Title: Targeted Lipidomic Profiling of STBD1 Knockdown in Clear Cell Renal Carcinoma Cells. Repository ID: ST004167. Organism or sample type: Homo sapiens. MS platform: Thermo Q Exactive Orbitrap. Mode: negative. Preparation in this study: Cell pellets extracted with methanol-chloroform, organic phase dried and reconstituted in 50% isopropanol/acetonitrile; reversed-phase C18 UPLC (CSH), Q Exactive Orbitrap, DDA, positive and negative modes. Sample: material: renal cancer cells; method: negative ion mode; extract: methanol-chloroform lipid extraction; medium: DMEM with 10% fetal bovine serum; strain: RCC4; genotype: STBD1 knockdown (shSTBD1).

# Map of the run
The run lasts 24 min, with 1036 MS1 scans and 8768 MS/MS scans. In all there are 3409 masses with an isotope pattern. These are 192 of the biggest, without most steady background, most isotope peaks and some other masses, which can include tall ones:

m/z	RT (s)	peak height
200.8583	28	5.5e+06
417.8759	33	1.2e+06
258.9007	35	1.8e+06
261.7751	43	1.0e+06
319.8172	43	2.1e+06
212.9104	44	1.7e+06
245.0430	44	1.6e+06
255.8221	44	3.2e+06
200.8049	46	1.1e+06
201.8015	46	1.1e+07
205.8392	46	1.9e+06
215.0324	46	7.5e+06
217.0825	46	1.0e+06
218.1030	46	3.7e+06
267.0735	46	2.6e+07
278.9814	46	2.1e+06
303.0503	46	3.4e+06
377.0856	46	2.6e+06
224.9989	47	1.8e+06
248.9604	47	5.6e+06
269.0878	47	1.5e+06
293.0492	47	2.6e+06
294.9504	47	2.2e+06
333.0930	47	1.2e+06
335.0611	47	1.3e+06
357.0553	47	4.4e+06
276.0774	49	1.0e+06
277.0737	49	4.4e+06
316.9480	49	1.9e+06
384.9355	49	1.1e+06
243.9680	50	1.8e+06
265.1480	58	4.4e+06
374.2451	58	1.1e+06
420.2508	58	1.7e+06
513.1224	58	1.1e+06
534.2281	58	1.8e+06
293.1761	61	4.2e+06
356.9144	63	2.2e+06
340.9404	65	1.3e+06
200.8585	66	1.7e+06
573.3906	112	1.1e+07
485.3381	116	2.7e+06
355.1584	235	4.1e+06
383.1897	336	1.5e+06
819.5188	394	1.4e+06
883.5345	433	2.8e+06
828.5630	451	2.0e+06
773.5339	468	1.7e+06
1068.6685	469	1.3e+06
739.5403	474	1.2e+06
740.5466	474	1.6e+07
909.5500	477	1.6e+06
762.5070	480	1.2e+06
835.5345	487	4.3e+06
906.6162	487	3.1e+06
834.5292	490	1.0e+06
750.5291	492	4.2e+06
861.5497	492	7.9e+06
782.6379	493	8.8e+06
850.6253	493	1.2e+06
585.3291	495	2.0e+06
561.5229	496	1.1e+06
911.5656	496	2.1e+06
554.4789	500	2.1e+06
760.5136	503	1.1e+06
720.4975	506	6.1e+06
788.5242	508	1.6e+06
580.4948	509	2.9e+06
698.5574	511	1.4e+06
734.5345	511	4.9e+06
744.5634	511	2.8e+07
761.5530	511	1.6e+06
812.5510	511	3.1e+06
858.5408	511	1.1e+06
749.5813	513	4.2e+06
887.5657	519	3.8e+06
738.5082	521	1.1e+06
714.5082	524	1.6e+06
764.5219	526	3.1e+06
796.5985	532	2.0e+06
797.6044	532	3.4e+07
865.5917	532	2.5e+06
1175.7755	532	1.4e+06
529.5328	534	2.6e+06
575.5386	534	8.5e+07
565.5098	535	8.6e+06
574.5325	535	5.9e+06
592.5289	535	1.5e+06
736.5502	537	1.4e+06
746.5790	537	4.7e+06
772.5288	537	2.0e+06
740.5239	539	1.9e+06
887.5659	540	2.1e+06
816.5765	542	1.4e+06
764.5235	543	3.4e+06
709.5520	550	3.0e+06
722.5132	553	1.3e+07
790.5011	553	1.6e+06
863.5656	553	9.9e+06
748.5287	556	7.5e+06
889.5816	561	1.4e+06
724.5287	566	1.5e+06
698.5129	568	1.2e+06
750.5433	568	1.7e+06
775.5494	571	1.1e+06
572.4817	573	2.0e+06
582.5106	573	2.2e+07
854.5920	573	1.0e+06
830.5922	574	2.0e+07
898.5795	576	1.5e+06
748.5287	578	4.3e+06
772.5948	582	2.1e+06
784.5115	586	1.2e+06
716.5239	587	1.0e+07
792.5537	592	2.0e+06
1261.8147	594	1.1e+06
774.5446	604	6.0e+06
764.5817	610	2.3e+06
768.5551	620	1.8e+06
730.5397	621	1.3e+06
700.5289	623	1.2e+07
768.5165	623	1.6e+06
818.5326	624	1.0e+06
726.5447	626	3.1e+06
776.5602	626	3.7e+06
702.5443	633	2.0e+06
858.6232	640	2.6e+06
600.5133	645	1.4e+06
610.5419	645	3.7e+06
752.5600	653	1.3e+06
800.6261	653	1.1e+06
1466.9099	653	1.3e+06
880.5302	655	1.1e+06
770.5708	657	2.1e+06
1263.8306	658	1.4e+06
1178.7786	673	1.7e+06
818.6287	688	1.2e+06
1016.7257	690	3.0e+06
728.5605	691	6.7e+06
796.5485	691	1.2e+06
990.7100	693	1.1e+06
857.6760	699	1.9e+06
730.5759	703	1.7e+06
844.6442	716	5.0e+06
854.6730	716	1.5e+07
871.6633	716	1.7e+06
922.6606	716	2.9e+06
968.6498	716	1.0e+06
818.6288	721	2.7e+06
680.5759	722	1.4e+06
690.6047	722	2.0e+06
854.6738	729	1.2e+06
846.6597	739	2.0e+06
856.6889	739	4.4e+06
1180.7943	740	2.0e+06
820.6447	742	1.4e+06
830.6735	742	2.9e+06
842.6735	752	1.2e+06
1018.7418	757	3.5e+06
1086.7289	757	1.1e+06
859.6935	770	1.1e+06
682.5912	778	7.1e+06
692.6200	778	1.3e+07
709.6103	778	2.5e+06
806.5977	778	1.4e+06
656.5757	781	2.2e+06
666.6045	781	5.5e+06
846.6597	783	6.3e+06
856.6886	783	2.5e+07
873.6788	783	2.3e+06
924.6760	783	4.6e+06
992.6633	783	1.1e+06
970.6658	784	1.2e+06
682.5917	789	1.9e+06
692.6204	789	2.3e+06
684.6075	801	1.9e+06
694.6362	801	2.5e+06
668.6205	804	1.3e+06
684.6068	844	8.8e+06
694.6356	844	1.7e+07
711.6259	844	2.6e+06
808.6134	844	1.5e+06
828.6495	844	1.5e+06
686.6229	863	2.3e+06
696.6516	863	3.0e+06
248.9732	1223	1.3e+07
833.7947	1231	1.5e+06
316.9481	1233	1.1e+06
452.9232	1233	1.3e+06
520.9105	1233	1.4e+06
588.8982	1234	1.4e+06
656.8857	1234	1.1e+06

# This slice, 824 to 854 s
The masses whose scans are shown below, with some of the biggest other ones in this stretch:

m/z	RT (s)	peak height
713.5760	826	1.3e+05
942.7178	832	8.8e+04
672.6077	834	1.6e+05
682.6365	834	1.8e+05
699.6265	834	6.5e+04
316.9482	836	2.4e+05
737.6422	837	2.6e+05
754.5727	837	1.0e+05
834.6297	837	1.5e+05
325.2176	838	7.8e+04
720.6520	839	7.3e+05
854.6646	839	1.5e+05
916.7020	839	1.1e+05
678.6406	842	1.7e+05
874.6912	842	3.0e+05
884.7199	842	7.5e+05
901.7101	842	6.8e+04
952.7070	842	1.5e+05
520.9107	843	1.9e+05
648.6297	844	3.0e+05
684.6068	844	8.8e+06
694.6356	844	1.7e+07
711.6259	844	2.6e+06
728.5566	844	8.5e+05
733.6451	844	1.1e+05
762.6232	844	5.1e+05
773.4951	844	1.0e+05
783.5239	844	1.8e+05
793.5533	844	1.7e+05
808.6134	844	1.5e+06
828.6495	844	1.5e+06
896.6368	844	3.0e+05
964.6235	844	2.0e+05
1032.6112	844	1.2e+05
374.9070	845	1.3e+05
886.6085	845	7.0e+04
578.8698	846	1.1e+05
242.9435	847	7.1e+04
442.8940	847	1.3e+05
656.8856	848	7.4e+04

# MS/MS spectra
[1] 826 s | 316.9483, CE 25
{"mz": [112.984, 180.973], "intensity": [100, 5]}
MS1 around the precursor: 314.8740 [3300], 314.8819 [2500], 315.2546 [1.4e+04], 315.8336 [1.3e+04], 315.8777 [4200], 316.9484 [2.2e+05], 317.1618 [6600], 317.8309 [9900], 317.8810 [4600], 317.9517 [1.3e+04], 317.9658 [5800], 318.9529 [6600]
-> Likely inorganic or metal-containing ion. Estimated probability 0.65.

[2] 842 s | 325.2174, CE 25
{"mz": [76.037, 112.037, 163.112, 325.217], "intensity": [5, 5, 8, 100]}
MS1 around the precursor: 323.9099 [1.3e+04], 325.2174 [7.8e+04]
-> The ion is C22H29O2-. A better scan would help confirm this.

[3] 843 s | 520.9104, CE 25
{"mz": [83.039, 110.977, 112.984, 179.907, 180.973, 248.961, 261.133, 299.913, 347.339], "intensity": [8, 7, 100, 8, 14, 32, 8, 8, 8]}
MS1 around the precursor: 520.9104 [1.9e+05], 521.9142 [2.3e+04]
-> Likely inorganic or metal-containing ion. Estimated probability 0.80.

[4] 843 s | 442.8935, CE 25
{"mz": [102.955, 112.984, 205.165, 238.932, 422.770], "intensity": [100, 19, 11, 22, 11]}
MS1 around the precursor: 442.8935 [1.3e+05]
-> Likely inorganic or metal-containing ion. Estimated probability 0.65.

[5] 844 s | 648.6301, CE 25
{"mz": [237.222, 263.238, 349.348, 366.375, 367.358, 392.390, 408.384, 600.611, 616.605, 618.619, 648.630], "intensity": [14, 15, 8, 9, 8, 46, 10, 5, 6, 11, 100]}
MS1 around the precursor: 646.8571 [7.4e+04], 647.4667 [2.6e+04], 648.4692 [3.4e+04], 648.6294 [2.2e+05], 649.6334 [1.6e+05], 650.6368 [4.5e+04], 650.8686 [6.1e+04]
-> C42H83NO3, [M-H]-: Cer 42:1;O2 or an isomer (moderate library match).
Fragment ions: 237.222: C16H29O-; 263.238: C18H31O-; 349.348: C24H45O-; 366.375: C24H48NO-; 367.358: C24H47O2-; 392.390: C26H50NO-; 408.384: C26H50NO2-; 618.619: C41H80NO2- loss of CH2O; 648.630: C42H82NO3- precursor

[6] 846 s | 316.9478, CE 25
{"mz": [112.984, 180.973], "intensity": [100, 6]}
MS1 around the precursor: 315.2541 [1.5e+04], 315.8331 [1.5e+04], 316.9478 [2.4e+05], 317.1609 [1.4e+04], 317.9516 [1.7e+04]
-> Likely inorganic or metal-containing ion. Estimated probability 0.80.

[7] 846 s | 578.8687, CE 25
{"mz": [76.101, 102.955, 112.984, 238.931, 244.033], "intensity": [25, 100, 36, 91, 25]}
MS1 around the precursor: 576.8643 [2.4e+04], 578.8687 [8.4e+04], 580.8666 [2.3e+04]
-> Likely inorganic or metal-containing ion. Estimated probability 0.65.

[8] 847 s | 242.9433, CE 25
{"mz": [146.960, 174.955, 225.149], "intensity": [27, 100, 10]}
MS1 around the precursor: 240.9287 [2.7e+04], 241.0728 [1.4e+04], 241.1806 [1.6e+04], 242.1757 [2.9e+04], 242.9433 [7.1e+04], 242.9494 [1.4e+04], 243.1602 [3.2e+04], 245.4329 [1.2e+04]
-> Likely inorganic or metal-containing ion. A better scan would help confirm this. Estimated probability 0.78.

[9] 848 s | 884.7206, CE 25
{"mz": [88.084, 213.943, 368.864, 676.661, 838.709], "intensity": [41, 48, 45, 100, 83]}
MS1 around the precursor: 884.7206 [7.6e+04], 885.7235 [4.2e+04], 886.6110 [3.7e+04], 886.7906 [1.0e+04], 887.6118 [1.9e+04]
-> Tentative composition C51H98NO10-.

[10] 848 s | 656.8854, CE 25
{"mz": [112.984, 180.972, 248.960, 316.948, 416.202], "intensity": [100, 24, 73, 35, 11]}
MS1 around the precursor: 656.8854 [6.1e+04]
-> Likely inorganic or metal-containing ion. Estimated probability 0.80.

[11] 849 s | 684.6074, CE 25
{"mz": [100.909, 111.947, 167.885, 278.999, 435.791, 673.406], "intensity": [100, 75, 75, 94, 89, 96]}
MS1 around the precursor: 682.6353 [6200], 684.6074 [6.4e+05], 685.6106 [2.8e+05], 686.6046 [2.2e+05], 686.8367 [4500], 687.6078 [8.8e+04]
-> Elutes with scan 5, and together they fit one molecule, C42H83NO3, as [M-H]- there and [M+Cl]- here. From this scan alone: Likely inorganic or metal-containing ion. Estimated probability 0.65.

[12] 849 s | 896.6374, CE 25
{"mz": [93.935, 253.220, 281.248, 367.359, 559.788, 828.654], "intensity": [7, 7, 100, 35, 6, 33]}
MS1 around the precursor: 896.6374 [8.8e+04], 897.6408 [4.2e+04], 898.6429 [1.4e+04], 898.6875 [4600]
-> Likely the lipid PE 42:1 (C47H92NO8P, [M-H+HCOONa]-). This ion alone may not settle the call. Estimated probability 0.81.
Fragment ions: 281.248: C18H33O2-; 367.359: C24H47O2-

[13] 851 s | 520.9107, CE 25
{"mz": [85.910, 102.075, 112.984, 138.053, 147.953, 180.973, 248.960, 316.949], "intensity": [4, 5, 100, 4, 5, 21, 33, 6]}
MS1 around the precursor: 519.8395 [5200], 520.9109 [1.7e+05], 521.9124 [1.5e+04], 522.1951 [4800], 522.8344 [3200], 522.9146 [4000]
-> Likely inorganic or metal-containing ion. Estimated probability 0.80.

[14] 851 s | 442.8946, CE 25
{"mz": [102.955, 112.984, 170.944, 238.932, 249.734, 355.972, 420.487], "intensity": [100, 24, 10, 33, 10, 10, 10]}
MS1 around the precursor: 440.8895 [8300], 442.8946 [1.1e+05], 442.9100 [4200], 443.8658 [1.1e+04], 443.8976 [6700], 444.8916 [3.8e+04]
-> Likely inorganic or metal-containing ion. Estimated probability 0.80.

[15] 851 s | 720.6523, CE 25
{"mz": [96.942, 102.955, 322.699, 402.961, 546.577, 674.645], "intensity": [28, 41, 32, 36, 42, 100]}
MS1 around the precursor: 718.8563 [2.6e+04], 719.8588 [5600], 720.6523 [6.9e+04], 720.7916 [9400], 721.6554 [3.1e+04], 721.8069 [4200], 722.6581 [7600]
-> Tentative composition C45H86NO5-.

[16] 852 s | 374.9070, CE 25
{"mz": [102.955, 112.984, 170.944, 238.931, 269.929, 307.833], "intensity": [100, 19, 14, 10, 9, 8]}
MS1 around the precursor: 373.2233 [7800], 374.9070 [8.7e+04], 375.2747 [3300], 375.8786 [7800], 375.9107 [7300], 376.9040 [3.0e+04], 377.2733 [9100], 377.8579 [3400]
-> Reads as salt cluster ion (C5H5O10ClNa5-). Estimated probability 0.97.

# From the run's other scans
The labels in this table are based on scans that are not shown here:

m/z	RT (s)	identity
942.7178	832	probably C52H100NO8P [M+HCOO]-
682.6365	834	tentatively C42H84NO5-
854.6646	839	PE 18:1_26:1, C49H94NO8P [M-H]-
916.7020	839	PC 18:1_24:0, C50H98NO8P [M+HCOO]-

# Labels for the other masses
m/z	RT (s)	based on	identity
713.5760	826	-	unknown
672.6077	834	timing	probably [M+Cl]- of the molecule that gives 682.6365 (tentatively C41H83NO3)
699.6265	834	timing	probably [M+NO3]- of the molecule that gives 682.6365 (tentatively C41H83NO3)
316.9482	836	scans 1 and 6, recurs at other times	probably an inorganic or metal-containing ion (perhaps background, or a peak's tail)
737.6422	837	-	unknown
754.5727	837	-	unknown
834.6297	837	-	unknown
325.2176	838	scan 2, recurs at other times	probably C22H29O2- (perhaps background, or a peak's tail)
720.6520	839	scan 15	tentatively C45H86NO5-
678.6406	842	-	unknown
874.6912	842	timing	probably [M+Cl]- of the molecule that gives 884.7199 (tentatively C50H97NO8)
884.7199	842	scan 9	tentatively C51H98NO10-, which with 874.6912, 901.7101 and 952.7070 fits [M+HCOO]- of C50H97NO8
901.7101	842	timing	probably [M+NO3]- of the molecule that gives 884.7199 (tentatively C50H97NO8)
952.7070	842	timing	probably [M+HCOO+HCOONa]- of the molecule that gives 884.7199 (tentatively C50H97NO8)
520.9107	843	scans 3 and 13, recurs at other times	probably an inorganic or metal-containing ion (perhaps background, or a peak's tail)
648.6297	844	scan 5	tentatively Cer 42:1;O2 or an isomer, C42H83NO3 [M-H]-
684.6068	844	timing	probably [M+Cl]- of the molecule that gives 648.6297 (tentatively Cer 42:1;O2 or an isomer)
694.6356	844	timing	probably [M+HCOO]- of the molecule that gives 648.6297 (tentatively Cer 42:1;O2 or an isomer)
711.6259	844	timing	probably [M+NO3]- of the molecule that gives 648.6297 (tentatively Cer 42:1;O2 or an isomer)
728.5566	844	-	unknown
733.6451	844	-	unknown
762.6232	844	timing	probably [M+CF3COO]- of the molecule that gives 648.6297 (tentatively Cer 42:1;O2 or an isomer)
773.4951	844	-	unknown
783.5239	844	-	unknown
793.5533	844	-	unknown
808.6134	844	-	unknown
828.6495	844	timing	probably [M-H]- of the molecule that gives 896.6368 (likely PE 42:1)
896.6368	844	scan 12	likely PE 42:1, C47H92NO8P [M-H+HCOONa]-
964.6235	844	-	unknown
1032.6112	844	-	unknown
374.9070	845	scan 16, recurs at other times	probably a salt cluster ion (perhaps background, or a peak's tail)
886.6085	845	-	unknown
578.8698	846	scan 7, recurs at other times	probably an inorganic or metal-containing ion (perhaps background, or a peak's tail)
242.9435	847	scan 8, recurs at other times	probably an inorganic or metal-containing ion (perhaps background, or a peak's tail)
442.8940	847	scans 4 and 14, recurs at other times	probably an inorganic or metal-containing ion (perhaps background, or a peak's tail)
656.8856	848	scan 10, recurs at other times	probably an inorganic or metal-containing ion (perhaps background, or a peak's tail)

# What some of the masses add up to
- At 834 s, 3 masses probably come from one molecule, C41H83NO3: 682.6365 [M+HCOO]-, 672.6077 [M+Cl]- and 699.6265 [M+NO3]-.
- At 842 s, 4 masses probably come from one molecule, C50H97NO8: 884.7199 [M+HCOO]-, 874.6912 [M+Cl]-, 901.7101 [M+NO3]- and 952.7070 [M+HCOO+HCOONa]-.
- At 844 s, 2 masses probably come from one molecule, likely PE 42:1 (C47H92NO8P): 896.6368 [M-H+HCOONa]- and 828.6495 [M-H]-.
- At 844 s, 5 masses probably come from one molecule, tentatively Cer 42:1;O2 or an isomer (C42H83NO3): 648.6297 [M-H]-, 694.6356 [M+HCOO]-, 684.6068 [M+Cl]-, 711.6259 [M+NO3]- and 762.6232 [M+CF3COO]-.